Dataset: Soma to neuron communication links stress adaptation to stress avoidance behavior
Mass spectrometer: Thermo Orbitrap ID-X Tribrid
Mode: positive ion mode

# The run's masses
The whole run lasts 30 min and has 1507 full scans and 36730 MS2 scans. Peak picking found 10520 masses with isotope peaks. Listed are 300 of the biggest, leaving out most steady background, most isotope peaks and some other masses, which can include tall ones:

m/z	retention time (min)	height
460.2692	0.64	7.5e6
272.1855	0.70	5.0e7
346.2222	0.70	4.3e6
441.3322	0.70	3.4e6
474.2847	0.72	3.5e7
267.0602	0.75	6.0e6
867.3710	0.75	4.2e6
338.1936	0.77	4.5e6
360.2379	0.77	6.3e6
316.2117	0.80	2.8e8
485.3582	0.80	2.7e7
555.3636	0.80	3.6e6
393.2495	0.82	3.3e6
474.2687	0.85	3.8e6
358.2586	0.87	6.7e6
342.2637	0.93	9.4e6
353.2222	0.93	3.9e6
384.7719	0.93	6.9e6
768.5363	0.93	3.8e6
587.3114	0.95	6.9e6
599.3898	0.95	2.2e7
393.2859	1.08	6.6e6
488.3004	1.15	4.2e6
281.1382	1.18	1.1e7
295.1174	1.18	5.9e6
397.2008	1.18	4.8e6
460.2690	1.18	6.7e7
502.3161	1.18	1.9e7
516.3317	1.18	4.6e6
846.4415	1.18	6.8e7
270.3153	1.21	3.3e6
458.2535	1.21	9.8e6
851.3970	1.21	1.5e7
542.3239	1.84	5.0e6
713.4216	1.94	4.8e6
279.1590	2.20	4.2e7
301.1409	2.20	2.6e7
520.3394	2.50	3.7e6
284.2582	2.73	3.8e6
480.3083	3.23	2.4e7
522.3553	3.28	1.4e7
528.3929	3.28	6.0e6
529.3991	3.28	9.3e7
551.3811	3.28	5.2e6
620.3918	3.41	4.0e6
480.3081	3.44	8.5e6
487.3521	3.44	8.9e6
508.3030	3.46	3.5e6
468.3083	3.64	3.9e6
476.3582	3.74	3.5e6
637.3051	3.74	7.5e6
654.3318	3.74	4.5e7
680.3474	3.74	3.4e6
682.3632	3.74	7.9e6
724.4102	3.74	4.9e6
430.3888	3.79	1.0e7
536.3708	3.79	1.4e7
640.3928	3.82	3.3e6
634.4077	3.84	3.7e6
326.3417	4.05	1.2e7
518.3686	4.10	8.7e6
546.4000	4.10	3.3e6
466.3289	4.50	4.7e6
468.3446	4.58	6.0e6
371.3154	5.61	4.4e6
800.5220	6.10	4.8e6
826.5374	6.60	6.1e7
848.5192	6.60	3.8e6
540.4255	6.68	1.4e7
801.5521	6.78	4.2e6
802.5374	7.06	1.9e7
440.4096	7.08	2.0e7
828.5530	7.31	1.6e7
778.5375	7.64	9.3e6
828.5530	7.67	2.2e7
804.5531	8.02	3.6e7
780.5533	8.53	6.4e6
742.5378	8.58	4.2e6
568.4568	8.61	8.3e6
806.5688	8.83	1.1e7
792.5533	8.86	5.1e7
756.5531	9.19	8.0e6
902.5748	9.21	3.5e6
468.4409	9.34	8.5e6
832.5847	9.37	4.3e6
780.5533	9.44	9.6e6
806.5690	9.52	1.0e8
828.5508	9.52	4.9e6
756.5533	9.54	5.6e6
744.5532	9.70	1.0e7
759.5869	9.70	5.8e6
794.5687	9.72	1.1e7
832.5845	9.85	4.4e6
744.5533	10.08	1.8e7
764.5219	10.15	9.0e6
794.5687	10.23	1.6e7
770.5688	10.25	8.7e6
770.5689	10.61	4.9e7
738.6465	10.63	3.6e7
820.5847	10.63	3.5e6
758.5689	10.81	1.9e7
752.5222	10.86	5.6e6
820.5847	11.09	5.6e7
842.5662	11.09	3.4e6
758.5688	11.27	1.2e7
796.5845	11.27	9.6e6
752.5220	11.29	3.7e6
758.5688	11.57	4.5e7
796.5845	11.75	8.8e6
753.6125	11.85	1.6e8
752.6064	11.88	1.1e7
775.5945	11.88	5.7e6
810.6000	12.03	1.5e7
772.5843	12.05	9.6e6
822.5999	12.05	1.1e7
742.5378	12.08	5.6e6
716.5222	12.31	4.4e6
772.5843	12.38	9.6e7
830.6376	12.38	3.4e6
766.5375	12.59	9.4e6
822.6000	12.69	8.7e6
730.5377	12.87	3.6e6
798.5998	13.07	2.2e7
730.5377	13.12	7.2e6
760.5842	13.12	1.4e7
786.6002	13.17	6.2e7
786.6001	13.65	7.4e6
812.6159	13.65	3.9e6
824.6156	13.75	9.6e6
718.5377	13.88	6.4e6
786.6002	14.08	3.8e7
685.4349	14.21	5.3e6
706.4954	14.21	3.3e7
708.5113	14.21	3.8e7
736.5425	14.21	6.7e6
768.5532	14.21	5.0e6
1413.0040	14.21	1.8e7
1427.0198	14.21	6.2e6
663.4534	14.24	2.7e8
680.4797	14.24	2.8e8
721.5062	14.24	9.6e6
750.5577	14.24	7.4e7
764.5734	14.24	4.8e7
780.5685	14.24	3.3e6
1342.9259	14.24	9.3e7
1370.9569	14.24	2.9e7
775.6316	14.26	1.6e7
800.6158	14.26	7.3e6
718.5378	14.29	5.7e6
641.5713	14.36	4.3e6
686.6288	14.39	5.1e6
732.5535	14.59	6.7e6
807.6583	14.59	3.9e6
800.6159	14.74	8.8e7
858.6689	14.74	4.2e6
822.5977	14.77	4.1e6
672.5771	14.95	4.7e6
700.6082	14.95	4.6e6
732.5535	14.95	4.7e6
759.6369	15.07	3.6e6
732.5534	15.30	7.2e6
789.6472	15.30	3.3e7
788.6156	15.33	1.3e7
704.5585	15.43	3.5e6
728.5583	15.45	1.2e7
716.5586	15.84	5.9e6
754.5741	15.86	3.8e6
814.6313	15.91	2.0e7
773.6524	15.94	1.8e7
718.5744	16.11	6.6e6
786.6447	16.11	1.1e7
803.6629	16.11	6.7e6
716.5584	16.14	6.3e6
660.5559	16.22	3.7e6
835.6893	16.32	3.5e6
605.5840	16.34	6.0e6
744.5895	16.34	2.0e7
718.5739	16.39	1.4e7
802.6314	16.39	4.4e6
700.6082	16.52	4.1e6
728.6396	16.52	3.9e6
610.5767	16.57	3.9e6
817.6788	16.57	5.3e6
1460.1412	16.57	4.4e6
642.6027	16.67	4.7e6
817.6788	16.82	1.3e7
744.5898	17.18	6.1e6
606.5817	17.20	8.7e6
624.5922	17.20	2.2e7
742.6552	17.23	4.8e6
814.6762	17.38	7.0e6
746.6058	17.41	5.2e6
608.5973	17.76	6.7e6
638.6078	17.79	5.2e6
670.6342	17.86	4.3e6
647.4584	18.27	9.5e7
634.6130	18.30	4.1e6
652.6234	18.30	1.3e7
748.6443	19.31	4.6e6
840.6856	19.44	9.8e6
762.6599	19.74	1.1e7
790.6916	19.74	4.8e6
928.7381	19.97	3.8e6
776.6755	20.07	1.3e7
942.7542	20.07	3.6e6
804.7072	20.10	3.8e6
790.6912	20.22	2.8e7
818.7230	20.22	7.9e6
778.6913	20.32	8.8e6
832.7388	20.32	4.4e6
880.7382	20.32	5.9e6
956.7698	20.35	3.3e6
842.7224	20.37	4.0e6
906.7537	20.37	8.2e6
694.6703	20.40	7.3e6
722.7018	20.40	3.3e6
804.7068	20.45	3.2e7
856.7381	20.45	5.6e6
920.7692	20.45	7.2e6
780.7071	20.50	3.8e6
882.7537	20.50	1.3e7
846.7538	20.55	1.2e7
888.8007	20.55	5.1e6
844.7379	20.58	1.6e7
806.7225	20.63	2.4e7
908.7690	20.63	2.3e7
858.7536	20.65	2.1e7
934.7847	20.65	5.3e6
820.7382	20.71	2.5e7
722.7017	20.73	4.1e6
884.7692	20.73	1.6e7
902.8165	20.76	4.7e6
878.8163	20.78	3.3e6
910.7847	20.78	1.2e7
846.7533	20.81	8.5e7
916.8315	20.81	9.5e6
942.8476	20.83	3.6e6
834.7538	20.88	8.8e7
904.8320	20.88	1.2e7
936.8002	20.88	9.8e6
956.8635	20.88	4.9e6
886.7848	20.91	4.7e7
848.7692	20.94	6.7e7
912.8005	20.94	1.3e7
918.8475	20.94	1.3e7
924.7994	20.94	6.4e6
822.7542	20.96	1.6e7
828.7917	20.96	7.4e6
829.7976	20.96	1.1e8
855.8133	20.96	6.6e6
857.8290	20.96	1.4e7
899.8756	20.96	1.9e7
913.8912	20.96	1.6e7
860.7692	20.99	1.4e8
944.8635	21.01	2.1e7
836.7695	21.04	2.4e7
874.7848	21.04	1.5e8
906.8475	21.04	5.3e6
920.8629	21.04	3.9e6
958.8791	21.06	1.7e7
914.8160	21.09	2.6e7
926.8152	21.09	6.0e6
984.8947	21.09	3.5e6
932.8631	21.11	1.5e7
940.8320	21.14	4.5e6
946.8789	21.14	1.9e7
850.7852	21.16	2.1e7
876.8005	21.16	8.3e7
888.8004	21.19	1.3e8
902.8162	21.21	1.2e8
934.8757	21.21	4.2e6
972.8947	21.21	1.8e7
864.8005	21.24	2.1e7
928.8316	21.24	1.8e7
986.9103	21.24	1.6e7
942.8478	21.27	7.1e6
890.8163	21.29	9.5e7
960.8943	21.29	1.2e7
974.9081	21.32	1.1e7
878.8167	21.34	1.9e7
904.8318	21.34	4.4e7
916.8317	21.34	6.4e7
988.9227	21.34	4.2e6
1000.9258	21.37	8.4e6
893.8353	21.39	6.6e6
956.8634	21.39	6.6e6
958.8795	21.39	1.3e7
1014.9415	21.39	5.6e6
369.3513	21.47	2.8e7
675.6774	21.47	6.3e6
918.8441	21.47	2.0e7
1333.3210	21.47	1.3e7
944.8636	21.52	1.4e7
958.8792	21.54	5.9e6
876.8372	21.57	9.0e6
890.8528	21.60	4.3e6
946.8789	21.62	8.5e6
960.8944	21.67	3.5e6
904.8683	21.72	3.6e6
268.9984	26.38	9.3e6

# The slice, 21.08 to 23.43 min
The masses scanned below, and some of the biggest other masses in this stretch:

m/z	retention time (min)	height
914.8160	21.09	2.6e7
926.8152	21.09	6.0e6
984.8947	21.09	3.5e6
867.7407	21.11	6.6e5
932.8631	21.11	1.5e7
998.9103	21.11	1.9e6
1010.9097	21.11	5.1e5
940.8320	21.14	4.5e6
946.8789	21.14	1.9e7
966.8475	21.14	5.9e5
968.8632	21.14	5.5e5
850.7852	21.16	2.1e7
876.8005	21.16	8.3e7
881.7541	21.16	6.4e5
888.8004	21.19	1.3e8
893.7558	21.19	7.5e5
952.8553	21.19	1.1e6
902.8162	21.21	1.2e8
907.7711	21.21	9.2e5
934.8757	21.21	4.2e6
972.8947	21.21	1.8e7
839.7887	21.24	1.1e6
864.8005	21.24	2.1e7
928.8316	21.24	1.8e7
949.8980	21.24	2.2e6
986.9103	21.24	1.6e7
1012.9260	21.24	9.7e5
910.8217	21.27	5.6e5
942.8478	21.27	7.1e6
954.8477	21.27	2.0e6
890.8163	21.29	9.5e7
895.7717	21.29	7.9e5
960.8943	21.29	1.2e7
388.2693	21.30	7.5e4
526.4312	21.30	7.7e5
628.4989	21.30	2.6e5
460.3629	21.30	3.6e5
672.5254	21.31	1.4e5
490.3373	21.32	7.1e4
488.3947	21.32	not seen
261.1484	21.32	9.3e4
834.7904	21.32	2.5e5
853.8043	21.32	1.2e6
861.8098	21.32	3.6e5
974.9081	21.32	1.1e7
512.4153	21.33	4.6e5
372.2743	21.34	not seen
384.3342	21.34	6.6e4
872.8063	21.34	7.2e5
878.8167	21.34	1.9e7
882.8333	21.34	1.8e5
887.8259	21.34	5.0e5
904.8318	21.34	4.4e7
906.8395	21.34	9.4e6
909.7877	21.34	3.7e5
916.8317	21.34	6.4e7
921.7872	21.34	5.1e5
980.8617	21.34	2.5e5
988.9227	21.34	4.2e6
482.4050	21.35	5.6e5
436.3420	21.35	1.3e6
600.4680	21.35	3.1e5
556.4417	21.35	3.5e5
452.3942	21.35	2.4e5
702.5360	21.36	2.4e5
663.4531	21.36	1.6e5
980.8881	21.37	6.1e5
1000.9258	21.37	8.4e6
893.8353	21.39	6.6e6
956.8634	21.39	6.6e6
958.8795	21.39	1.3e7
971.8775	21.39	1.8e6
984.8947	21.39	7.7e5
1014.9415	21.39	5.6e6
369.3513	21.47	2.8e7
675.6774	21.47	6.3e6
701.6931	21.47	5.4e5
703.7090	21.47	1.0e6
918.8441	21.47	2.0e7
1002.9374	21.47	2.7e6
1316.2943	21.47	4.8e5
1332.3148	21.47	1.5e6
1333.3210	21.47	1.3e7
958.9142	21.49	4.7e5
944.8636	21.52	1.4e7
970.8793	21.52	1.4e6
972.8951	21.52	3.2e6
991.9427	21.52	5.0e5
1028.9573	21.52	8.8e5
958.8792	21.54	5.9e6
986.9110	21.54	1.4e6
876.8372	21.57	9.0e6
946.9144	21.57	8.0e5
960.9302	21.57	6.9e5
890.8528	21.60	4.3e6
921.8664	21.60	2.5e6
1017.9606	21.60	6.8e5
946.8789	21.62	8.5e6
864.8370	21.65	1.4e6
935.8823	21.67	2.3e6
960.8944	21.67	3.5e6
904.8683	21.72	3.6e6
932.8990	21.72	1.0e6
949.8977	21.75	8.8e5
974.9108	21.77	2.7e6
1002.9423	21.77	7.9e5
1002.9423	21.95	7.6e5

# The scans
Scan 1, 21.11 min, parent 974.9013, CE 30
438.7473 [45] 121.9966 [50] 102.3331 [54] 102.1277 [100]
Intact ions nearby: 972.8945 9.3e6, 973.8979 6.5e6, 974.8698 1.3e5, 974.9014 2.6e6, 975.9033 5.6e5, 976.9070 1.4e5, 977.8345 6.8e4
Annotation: Tentative composition C62H118NO6+. The selected precursor is its M+2 isotope peak.

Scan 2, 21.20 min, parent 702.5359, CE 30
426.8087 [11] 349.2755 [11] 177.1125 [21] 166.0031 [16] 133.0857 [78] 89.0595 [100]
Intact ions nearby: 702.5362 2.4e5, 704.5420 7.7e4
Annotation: C35H76NO12+; most likely C35H72O12 as [M+NH4]+. No structure assigned. Confidence 0.83.
Possible structures for C35H72O12 [M+NH4]+ (probability):
- CCCCCCCCCCCCCOCCOCCOCCOCCOCCOCCOCCOCCOCCOCCOCCO 0.46
- CC(C)CCCCCCCCCCOCCOCCOCCOCCOCCOCCOCCOCCOCCOCCOCCO 0.04
- not listed 0.50
Fragment ions:
- 349.2755: C25H35N+•
- 177.1125: C8H17O4+
- 133.0857: C6H13O3+
- 89.0595: C4H9O2+

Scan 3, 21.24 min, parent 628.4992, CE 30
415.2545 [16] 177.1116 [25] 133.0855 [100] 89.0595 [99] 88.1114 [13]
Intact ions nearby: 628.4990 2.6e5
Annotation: Tentatively CCCCCCCCCCCCCCOCCOCCOCCOCCOCCOCCOCCOCCOCCO or a related isomer (C32H66O10, [M+NH4]+). Confidence 0.66.
Fragment ions:
- 177.1116: C8H17O4+
- 133.0855: C6H13O3+
- 89.0595: C4H9O2+

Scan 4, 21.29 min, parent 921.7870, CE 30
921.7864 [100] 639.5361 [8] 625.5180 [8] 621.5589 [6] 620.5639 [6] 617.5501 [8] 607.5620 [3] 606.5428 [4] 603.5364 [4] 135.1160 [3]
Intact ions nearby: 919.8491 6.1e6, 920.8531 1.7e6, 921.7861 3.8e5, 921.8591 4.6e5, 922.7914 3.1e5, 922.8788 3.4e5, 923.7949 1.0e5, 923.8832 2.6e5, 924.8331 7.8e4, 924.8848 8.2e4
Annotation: Tentative composition C58H106NaO6+.
Fragment ions:
- 921.7864: C58H106NaO6+ precursor
- 625.5180: C41H69O4+
- 621.5589: C43H73O2+
- 617.5501: C40H73O4+
- 607.5620: C37H76NaO4+
- 135.1160: C10H15+

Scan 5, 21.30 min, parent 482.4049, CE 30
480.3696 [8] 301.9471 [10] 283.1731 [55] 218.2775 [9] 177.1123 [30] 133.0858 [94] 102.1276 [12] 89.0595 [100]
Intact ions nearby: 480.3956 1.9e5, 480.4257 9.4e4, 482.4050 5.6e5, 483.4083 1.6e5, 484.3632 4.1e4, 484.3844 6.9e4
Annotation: C25H56NO7+; most likely C25H52O7 as [M+NH4]+. No structure assigned. Confidence 0.93.
Possible structures for C25H52O7 [M+NH4]+ (probability):
- CCCCCCCCCCCCCOCCOCCOCCOCCOCCOCCO 0.28
- CCCCCCCCCCCC(C)OCCOCCOCCOCCOCCOCCO (in silico) 0.06
- not listed 0.66

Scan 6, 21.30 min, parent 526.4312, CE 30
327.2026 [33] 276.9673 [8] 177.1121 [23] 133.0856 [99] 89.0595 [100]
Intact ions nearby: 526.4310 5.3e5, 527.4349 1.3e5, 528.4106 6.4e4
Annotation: C27H60NO8+; most likely C27H56O8 as [M+NH4]+. No structure assigned. Confidence 0.98.
Possible structures for C27H56O8 [M+NH4]+ (probability):
- CCCCCCCCCCCCCOCCOCCOCCOCCOCCOCCOCCO 0.19
- CCCCCCCCCCCC(C)OCCOCCOCCOCCOCCOCCOCCO (in silico) 0.10
- not listed 0.71

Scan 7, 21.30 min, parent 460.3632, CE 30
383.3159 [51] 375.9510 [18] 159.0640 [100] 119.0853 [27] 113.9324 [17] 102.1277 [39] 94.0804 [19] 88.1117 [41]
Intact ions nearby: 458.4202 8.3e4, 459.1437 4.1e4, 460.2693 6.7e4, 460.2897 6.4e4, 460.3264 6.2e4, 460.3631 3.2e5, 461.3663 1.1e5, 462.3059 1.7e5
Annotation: Composition C25H50NO6+; not identified further. Confidence 0.96.
Fragment ions:
- 383.3159: C23H43O4+ loss of C2H7NO2
- 159.0640: C7H11O4+
- 119.0853: C9H11+

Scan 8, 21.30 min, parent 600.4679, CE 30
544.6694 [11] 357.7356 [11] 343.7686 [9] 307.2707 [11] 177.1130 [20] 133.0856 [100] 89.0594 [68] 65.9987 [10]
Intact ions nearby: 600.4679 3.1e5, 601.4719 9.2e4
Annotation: Tentatively Polidocanol, CCCCCCCCCCCCOCCOCCOCCOCCOCCOCCOCCOCCOCCO or a related isomer (C30H62O10, [M+NH4]+). A better scan would help confirm this. Confidence 0.68.
Possible structures for C30H62O10 [M+NH4]+ (probability):
- Polidocanol, CCCCCCCCCCCCOCCOCCOCCOCCOCCOCCOCCOCCOCCO 0.26
- CCCCCCCOCCOCCOCCOCCOCCOCCOCCOCCOCCOCCCCC 0.04
- CCCCCCOCCOCCOCCOCCOCCOCCOCCOCCOCCOCCCCCC 0.04
- not listed 0.66
Fragment ions:
- 133.0856: C6H13O3+
- 89.0594: C4H9O2+

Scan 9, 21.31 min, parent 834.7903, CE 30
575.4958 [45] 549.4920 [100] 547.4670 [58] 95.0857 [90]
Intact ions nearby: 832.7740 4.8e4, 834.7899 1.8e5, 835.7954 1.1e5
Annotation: Tentative composition C53H104NO5+.

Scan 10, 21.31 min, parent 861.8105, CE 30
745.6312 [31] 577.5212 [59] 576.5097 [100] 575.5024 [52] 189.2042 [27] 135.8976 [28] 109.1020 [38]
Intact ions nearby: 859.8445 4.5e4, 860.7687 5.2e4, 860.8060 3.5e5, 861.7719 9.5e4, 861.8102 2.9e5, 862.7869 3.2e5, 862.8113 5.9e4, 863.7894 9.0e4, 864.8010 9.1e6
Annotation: Tentative composition C55H106NO5+.

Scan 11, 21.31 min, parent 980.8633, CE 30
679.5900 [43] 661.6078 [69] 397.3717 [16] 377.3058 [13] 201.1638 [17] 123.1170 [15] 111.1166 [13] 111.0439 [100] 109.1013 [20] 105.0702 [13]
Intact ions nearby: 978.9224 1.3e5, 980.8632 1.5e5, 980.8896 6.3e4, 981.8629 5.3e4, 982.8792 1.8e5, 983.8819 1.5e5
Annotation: Composition C63H114NO6+; not identified further. Confidence 0.99. Likely class: Glycerolipids.
Fragment ions:
- 679.5900: C45H77NO3+•
- 201.1638: C15H21+
- 123.1170: C9H15+
- 111.1166: C8H15+
- 111.0439: C6H7O2+
- 109.1013: C8H13+
- 105.0702: C8H9+

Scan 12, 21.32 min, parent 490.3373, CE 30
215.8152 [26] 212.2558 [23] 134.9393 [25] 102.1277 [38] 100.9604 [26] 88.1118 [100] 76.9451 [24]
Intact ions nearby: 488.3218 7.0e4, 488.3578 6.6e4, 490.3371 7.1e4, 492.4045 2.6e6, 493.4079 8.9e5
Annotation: Candidate ion formulas, none certain: C25H48NO8+, score 0.12. By mass alone: 102.1277 C6H16N+, 88.1118 C5H14N+.

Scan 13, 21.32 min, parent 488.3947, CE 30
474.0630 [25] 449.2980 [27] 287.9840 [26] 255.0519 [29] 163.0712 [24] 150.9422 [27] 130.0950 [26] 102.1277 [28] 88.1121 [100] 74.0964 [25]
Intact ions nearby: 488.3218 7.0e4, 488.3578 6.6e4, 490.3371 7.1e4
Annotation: Candidate ion formulas, none certain: C27H54NO6+, score 0.24. By mass alone: 102.1277 C6H16N+, 88.1121 C5H14N+, 74.0964 C4H12N+.

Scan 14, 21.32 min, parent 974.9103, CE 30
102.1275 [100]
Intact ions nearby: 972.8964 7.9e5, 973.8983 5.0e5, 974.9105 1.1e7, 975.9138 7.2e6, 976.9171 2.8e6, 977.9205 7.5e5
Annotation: Tentative composition C62H120NO6+. Confidence 0.58.

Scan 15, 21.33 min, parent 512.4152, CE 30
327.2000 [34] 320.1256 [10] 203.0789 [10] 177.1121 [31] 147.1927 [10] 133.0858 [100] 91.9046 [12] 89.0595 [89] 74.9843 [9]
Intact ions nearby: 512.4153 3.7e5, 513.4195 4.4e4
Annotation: C26H58NO8+; most likely C26H54O8 as [M+NH4]+. No structure assigned. Confidence 0.95. Likely class: Organooxygen compounds.
Fragment ions:
- 327.2000: C14H31O8+ loss of C12H27N
- 177.1121: C8H17O4+
- 133.0858: C6H13O3+
- 89.0595: C4H9O2+

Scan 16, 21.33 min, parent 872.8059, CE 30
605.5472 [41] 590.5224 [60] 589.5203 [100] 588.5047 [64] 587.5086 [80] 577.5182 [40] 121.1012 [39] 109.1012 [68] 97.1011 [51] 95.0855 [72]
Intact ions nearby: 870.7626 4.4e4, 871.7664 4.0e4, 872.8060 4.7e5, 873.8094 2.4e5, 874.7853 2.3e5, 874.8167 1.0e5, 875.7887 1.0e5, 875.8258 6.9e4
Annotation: Composition C56H106NO5+; not identified further. A better scan would help confirm this.

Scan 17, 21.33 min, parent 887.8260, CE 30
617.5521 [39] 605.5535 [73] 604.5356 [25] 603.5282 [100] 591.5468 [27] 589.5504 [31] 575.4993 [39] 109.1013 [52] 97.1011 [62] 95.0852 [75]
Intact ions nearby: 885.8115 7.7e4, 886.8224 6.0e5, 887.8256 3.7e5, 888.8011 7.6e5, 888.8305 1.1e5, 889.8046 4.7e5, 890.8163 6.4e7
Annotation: Composition C57H108NO5+; not identified further. The selected precursor is its M+1 isotope peak.

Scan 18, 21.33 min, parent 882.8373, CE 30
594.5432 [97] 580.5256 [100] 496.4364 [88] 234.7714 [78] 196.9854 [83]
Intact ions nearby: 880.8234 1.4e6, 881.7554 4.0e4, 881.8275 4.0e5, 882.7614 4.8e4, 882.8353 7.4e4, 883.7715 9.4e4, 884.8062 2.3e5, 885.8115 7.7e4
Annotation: Tentative composition C55H110NO6+. The selected precursor is its M+2 isotope peak.

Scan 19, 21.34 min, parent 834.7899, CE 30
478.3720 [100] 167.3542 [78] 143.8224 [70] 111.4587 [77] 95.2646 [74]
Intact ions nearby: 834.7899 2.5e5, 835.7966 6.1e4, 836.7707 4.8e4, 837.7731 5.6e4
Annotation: Tentative composition C53H104NO5+. A better scan would help confirm this. Some main peaks are unassigned, so the spectrum may be mixed.

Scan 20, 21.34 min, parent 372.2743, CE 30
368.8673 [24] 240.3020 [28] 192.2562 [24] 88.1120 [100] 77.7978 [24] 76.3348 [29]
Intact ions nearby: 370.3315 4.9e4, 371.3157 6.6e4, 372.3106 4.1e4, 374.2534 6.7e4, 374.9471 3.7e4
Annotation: Tentative composition C20H38NO5+. Some main peaks are unassigned, so the spectrum may be mixed.

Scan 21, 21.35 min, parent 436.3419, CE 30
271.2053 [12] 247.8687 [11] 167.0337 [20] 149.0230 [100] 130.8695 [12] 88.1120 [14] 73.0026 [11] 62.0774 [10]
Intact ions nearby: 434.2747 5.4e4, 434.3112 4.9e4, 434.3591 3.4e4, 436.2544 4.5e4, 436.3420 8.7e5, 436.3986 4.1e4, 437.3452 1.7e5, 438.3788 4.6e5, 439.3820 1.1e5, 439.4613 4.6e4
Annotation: Tentative composition C26H46NO4+. Confidence 0.82.
Possible structures for C26H42O4 [M+NH4]+ (probability):
- Dinonyl phthalate, CCCCCCCCCOC(=O)c1ccccc1C(=O)OCCCCCCCCC 0.14
- bis(2-ethylheptyl) benzene-1,2-dicarboxylate, CCCCCC(CC)COC(=O)c1ccccc1C(=O)OCC(CC)CCCCC 0.07
- 2-octadecoxycarbonylbenzoic acid, CCCCCCCCCCCCCCCCCCOC(=O)c1ccccc1C(=O)O 0.04
- Octyl decyl phthalate, CCCCCCCCCCOC(=O)c1ccccc1C(=O)OCCCCCCCC 0.04
- not listed 0.71
Fragment ions:
- 167.0337: C8H7O4+
- 149.0230: C8H5O3+

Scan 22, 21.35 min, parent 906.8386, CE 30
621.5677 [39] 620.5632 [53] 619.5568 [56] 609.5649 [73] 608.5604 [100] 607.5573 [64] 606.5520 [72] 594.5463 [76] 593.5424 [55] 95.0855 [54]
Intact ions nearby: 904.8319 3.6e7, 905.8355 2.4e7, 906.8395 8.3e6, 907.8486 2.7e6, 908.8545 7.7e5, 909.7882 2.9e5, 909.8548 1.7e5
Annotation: Composition C57H110NO6+; not identified further. The selected precursor is its M+2 isotope peak.

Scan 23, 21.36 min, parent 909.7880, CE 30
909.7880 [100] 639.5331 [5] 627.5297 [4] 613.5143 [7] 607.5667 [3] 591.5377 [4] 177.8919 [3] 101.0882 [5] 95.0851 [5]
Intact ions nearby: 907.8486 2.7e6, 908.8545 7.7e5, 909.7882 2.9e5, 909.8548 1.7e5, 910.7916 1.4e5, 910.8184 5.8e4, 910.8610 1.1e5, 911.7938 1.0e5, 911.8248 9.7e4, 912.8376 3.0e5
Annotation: C57H106NaO6+; most likely C57H106O6 as [M+Na]+. No structure assigned. Confidence 0.87. Likely class: Glycerolipids.
Fragment ions:
- 909.7880: C57H106NaO6+ precursor
- 627.5297: C39H72NaO4+
- 613.5143: C38H70NaO4+
- 607.5667: C39H75O4+
- 95.0851: C7H11+

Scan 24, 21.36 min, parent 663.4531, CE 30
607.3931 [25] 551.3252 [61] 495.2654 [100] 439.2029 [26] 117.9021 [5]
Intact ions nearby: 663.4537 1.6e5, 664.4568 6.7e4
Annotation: Likely Tris(2,4-di-tert-butylphenyl)phosphate, CC(C)(C)c1ccc(OP(=O)(Oc2ccc(C(C)(C)C)cc2C(C)(C)C)Oc2ccc(C(C)(C)C)cc2C(C)(C)C)c(C(C)(C)C)c1 (C42H63O4P, [M+H]+). Confidence 0.80.
Possible structures for C42H63O4P [M+H]+ (probability):
- Tris(2,4-di-tert-butylphenyl)phosphate, CC(C)(C)c1ccc(OP(=O)(Oc2ccc(C(C)(C)C)cc2C(C)(C)C)Oc2ccc(C(C)(C)C)cc2C(C)(C)C)c(C(C)(C)C)c1 0.80
- tris(3,5-ditert-butylphenyl) phosphate, CC(C)(C)c1cc(OP(=O)(Oc2cc(C(C)(C)C)cc(C(C)(C)C)c2)Oc2cc(C(C)(C)C)cc(C(C)(C)C)c2)cc(C(C)(C)C)c1 0.04
- not listed 0.16
Fragment ions:
- 495.2654: C30H40O4P+ loss of C12H24
- 439.2029: C26H32O4P+

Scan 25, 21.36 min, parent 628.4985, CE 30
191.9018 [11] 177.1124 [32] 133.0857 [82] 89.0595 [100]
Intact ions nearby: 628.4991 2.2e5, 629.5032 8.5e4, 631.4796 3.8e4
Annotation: Tentatively CCCCCCCCCCCCCCOCCOCCOCCOCCOCCOCCOCCOCCOCCO or a related isomer (C32H66O10, [M+NH4]+). Confidence 0.65. Likely class: Organooxygen compounds.
Fragment ions:
- 177.1124: C8H17O4+
- 133.0857: C6H13O3+
- 89.0595: C4H9O2+

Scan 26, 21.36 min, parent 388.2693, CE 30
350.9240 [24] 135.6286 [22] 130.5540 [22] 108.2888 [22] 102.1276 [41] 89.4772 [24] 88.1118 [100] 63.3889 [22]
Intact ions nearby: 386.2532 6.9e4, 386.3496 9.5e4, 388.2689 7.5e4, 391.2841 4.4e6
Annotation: Tentative composition C20H38NO6+. A better scan would help confirm this. Confidence 0.77.
Fragment ions:
- 102.1276: C6H16N+
- 88.1118: C5H14N+

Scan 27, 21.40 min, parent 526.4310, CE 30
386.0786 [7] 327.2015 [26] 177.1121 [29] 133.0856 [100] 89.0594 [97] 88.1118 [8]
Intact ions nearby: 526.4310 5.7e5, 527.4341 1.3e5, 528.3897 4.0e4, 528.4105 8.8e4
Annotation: C27H60NO8+; most likely C27H56O8 as [M+NH4]+. No structure assigned. Confidence 0.98. Likely class: Organooxygen compounds.
Possible structures for C27H56O8 [M+NH4]+ (probability):
- CCCCCCCCCCCCCOCCOCCOCCOCCOCCOCCOCCO 0.19
- CCCCCCCCCCCC(C)OCCOCCOCCOCCOCCOCCOCCO (in silico) 0.10
- not listed 0.71
Fragment ions:
- 327.2015: C14H31O8+ loss of C13H29N

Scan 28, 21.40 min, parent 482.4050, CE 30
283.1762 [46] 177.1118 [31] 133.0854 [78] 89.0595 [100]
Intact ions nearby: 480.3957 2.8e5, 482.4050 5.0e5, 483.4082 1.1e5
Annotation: C25H56NO7+; most likely C25H52O7 as [M+NH4]+. No structure assigned. Confidence 0.93. Likely class: Organooxygen compounds.
Possible structures for C25H52O7 [M+NH4]+ (probability):
- CCCCCCCCCCCCCOCCOCCOCCOCCOCCOCCO 0.28
- CCCCCCCCCCCC(C)OCCOCCOCCOCCOCCOCCO (in silico) 0.06
- not listed 0.66

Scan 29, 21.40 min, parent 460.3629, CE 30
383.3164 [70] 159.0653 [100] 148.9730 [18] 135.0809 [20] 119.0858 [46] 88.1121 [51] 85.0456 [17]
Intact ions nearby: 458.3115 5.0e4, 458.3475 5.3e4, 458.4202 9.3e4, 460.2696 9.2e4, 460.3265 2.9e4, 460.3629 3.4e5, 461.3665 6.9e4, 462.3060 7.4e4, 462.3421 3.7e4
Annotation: Composition C25H50NO6+; not identified further. Confidence 0.99. Likely class: Glycerolipids.
Fragment ions:
- 159.0653: C7H11O4+
- 135.0809: C9H11O+
- 119.0858: C9H11+

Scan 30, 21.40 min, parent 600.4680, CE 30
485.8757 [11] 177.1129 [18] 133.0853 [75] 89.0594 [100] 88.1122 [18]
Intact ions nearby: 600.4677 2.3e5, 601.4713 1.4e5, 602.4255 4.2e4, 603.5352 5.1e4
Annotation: Tentatively Polidocanol, CCCCCCCCCCCCOCCOCCOCCOCCOCCOCCOCCOCCOCCO or a related isomer (C30H62O10, [M+NH4]+). Confidence 0.61. Likely class: Organooxygen compounds.
Fragment ions:
- 133.0853: C6H13O3+
- 89.0594: C4H9O2+

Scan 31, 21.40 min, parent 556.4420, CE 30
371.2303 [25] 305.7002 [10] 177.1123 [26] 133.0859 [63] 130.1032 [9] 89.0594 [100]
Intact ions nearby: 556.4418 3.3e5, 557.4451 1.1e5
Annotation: [M+NH4]+ of C28H58O9; probably Octaethylene glycol monododecyl ether, CCCCCCCCCCCCOCCOCCOCCOCCOCCOCCOCCOCCO or a near isomer. Confidence 0.75. Likely class: Organooxygen compounds.
Fragment ions:
- 177.1123: C8H17O4+
- 133.0859: C6H13O3+
- 89.0594: C4H9O2+

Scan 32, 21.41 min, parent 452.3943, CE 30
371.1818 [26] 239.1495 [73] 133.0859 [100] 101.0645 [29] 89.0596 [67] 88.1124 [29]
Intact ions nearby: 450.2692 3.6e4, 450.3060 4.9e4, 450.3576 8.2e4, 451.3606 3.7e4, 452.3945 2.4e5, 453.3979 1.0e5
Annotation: Composition C24H54NO6+; not identified further. Confidence 0.99. Likely class: Organooxygen compounds.

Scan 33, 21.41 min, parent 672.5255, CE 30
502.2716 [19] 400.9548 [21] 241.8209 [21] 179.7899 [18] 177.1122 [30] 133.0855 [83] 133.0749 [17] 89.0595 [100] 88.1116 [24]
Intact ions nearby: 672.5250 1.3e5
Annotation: Composition C34H74NO11+; not identified further. Confidence 0.99. Likely class: Organooxygen compounds.
Fragment ions:
- 177.1122: C8H17O4+
- 133.0855: C6H13O3+
- 89.0595: C4H9O2+

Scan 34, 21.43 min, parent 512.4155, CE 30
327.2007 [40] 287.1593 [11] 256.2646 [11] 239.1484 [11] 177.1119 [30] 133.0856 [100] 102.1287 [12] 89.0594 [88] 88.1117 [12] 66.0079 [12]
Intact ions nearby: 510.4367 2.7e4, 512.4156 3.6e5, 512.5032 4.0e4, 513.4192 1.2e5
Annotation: C26H58NO8+; most likely C26H54O8 as [M+NH4]+. No structure assigned. Confidence 0.93. Likely class: Organooxygen compounds.
Fragment ions:
- 327.2007: C14H31O8+ loss of C12H27N
- 239.1484: C10H23O6+
- 177.1119: C8H17O4+
- 133.0856: C6H13O3+
- 89.0594: C4H9O2+

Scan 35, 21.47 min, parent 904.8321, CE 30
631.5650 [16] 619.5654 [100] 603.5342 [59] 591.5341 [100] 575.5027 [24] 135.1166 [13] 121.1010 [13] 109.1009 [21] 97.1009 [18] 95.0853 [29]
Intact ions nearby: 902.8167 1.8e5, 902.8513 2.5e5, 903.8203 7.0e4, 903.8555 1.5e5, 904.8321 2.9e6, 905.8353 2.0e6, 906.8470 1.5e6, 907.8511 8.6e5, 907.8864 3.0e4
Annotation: Elutes with scan 23, and together they fit one molecule, C57H106O6, as [M+Na]+ there and [M+NH4]+ here. Lipid: TG 54:2 (C57H106O6, [M+NH4]+). Only the total of carbons and double bonds is known.
Fragment ions:
- 631.5650: C41H75O4+
- 619.5654: C40H75O4+
- 603.5342: C39H71O4+
- 591.5341: C38H71O4+
- 575.5027: C37H67O4+
- 135.1166: C10H15+
- 121.1010: C9H13+
- 109.1009: C8H13+
- 97.1009: C7H13+
- 95.0853: C7H11+

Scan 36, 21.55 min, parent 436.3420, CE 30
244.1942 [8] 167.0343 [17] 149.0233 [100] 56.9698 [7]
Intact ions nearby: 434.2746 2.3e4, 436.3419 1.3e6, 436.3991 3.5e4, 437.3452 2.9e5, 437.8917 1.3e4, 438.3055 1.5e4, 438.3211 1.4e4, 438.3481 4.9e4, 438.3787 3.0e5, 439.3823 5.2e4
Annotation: Composition C26H46NO4+; not identified further. Confidence 0.92. Likely class: Benzene and substituted derivatives.
Possible structures for C26H42O4 [M+NH4]+ (probability):
- Dinonyl phthalate, CCCCCCCCCOC(=O)c1ccccc1C(=O)OCCCCCCCCC 0.18
- 2-octadecoxycarbonylbenzoic acid, CCCCCCCCCCCCCCCCCCOC(=O)c1ccccc1C(=O)O 0.06
- Octyl decyl phthalate, CCCCCCCCCCOC(=O)c1ccccc1C(=O)OCCCCCCCC 0.04
- 2-(16-methylheptadecan-7-yloxycarbonyl)benzoic acid, CCCCCCC(CCCCCCCCC(C)C)OC(=O)c1ccccc1C(=O)O 0.03
- not listed 0.69
Fragment ions:
- 167.0343: C8H7O4+
- 149.0233: C8H5O3+

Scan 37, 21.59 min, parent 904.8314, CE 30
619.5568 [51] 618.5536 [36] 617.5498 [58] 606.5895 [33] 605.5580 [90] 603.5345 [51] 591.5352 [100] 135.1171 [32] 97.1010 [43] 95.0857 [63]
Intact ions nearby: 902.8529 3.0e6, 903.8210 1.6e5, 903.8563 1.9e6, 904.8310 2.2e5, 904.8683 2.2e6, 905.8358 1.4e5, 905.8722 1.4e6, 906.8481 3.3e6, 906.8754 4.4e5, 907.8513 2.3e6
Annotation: This mass peaks at the same time as that of scan 23, and together they fit one molecule, C57H106O6, as [M+Na]+ there and [M+NH4]+ here. That would make the ion C57H110NO6+.
Fragment ions:
- 617.5498: C40H73O4+
- 603.5345: C39H71O4+
- 591.5352: C38H71O4+
- 135.1171: C10H15+
- 97.1010: C7H13+
- 95.0857: C7H11+

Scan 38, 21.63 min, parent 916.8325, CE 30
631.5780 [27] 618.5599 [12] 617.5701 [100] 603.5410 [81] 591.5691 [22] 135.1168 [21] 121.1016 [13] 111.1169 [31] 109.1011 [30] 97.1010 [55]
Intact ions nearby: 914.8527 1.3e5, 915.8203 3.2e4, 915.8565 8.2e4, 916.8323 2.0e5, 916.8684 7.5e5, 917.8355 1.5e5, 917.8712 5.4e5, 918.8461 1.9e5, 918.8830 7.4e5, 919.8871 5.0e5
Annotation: Composition C58H110NO6+; not identified further. Confidence 1.00. Likely class: Glycerolipids.
Fragment ions:
- 617.5701: C37H77O6+
- 591.5691: C39H75O3+
- 135.1168: C10H15+
- 121.1016: C9H13+
- 111.1169: C8H15+
- 109.1011: C8H13+
- 97.1010: C7H13+

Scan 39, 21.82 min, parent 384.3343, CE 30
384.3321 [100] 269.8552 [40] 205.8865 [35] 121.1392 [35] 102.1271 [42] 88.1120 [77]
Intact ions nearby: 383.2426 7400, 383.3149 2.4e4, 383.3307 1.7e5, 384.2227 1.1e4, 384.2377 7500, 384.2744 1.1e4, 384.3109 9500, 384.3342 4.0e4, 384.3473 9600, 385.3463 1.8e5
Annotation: Tentative composition C27H43O+. The selected precursor is its M+1 isotope peak. The spectrum may be mixed.

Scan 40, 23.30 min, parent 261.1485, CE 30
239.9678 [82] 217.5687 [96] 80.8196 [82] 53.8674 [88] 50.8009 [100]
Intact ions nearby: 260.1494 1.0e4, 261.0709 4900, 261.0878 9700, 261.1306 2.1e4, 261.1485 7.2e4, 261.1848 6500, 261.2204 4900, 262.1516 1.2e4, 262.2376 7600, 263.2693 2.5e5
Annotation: Composition C16H21O3+; not identified further. Another ion of the same compound would help confirm this. Some main peaks are unassigned, so the spectrum may be mixed.

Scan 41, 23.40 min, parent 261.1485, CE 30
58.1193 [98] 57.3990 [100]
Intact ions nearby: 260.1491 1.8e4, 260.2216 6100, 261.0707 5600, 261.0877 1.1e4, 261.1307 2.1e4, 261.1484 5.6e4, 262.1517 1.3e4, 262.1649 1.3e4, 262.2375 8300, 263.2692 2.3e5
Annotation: Composition C16H21O3+; not identified further. Another ion of the same compound would help confirm this. Some main peaks are unassigned, so the spectrum may be mixed.

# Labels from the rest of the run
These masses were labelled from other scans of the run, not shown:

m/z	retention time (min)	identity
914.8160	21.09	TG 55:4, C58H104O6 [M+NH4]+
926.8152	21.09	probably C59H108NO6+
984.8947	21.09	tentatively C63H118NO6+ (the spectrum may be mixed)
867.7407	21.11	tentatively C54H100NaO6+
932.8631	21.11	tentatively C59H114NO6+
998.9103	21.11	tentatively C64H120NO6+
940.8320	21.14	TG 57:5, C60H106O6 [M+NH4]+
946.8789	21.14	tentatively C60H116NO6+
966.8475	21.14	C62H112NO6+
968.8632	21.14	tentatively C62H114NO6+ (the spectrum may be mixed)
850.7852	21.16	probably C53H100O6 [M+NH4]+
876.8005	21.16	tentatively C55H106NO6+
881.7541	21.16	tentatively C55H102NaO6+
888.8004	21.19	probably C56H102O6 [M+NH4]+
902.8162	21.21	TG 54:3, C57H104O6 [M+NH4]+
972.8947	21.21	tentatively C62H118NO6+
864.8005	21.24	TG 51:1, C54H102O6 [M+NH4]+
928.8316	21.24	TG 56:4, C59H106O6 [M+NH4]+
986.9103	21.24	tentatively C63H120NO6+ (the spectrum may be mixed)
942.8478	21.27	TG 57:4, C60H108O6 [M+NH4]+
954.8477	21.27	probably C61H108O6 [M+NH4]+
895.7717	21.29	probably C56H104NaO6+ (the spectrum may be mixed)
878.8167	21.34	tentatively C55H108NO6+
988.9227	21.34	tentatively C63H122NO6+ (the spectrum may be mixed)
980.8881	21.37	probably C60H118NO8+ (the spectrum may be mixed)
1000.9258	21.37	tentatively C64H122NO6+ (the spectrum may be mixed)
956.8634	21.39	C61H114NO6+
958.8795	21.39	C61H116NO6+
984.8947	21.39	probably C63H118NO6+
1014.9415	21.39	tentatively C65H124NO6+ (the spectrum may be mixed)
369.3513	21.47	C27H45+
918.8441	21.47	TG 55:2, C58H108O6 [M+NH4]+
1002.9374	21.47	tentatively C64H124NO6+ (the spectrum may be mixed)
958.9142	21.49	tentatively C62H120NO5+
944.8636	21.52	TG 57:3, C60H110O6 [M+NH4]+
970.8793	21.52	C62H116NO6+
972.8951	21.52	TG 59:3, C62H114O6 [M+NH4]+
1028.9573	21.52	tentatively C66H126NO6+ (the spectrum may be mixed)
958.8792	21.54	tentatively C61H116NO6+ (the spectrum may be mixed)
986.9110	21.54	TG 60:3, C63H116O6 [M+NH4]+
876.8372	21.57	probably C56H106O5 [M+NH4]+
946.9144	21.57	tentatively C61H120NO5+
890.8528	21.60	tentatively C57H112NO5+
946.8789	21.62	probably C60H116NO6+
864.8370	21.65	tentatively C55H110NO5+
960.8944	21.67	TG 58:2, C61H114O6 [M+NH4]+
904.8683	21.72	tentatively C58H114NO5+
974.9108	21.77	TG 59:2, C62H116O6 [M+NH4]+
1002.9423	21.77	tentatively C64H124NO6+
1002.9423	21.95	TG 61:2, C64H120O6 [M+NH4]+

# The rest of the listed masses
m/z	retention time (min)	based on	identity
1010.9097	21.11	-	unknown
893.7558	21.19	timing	probably [M+Na]+ of the molecule that gives 888.8004 (C56H102O6)
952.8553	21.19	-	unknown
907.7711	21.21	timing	probably [M+Na]+ of the molecule that gives 902.8162 (TG 54:3)
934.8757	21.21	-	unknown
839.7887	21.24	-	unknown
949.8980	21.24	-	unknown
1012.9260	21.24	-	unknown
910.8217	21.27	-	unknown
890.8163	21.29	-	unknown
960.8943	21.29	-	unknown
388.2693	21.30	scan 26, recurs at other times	tentatively C20H38NO6+ (perhaps background, or a peak's tail)
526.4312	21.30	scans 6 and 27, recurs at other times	probably C27H56O8 [M+NH4]+ (perhaps background, or a peak's tail)
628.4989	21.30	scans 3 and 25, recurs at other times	tentatively CCCCCCCCCCCCCCOCCOCCOCCOCCOCCOCCOCCOCCOCCO or an isomer, C32H66O10 [M+NH4]+, usually a lab contaminant (perhaps background, or a peak's tail)
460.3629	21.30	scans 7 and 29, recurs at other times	C25H50NO6+ (perhaps background, or a peak's tail)
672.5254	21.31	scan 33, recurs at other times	C34H74NO11+ (perhaps background, or a peak's tail)
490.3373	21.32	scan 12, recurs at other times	unknown (perhaps background, or a peak's tail)
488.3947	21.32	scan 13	unknown
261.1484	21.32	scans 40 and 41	probably C16H21O3+ (the spectrum may be mixed)
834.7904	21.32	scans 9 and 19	tentatively C53H104NO5+
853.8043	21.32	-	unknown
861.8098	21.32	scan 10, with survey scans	probably an isotope peak of 860.8061
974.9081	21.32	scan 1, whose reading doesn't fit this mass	unknown
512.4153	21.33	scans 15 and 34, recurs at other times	probably C26H54O8 [M+NH4]+ (perhaps background, or a peak's tail)
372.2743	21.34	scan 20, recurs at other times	tentatively C20H38NO5+ (the spectrum may be mixed) (not in the survey scan, so doubtful) (perhaps background, or a peak's tail)
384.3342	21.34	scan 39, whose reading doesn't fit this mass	unknown
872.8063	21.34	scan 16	probably C56H106NO5+
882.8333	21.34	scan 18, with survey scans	probably an isotope peak of 878.8167
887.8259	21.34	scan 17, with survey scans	probably an isotope peak of 886.8220
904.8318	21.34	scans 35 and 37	TG 54:2, C57H106O6 [M+NH4]+
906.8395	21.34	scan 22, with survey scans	probably an isotope peak of 904.8318
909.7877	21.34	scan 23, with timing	probably [M+Na]+ of the molecule that gives 904.8318 (TG 54:2)
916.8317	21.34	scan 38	C58H110NO6+
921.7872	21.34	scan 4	tentatively C58H106NaO6+
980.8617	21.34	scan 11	C63H114NO6+
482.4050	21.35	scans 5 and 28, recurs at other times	probably C25H52O7 [M+NH4]+ (perhaps background, or a peak's tail)
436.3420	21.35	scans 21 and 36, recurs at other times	tentatively C26H46NO4+ (perhaps background, or a peak's tail)
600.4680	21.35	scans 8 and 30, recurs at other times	tentatively Polidocanol or an isomer, C30H62O10 [M+NH4]+, usually a lab contaminant (perhaps background, or a peak's tail)
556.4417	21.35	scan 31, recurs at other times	likely Octaethylene glycol monododecyl ether or an isomer, C28H58O9 [M+NH4]+, usually a lab contaminant (perhaps background, or a peak's tail)
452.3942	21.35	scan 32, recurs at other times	C24H54NO6+ (perhaps background, or a peak's tail)
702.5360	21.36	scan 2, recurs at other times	probably C35H72O12 [M+NH4]+ (perhaps background, or a peak's tail)
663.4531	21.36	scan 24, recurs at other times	likely Tris(2,4-di-tert-butylphenyl)phosphate, C42H63O4P [M+H]+, usually a lab contaminant (perhaps background, or a peak's tail)
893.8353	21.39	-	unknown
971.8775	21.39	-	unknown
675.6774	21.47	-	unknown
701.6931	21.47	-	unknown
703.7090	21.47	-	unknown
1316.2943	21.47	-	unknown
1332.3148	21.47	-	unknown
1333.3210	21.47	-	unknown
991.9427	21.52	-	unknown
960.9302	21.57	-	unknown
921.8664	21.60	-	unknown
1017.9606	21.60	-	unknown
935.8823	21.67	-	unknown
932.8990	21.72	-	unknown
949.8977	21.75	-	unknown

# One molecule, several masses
- At 21.19 min, 2 masses probably come from one molecule, C56H102O6: 888.8004 [M+NH4]+ and 893.7558 [M+Na]+.
- At 21.21 min, 2 masses probably come from one molecule, TG 54:3 (C57H104O6): 902.8162 [M+NH4]+ and 907.7711 [M+Na]+.
- At 21.34 min, 2 masses probably come from one molecule, TG 54:2 (C57H106O6): 904.8318 [M+NH4]+ and 909.7877 [M+Na]+.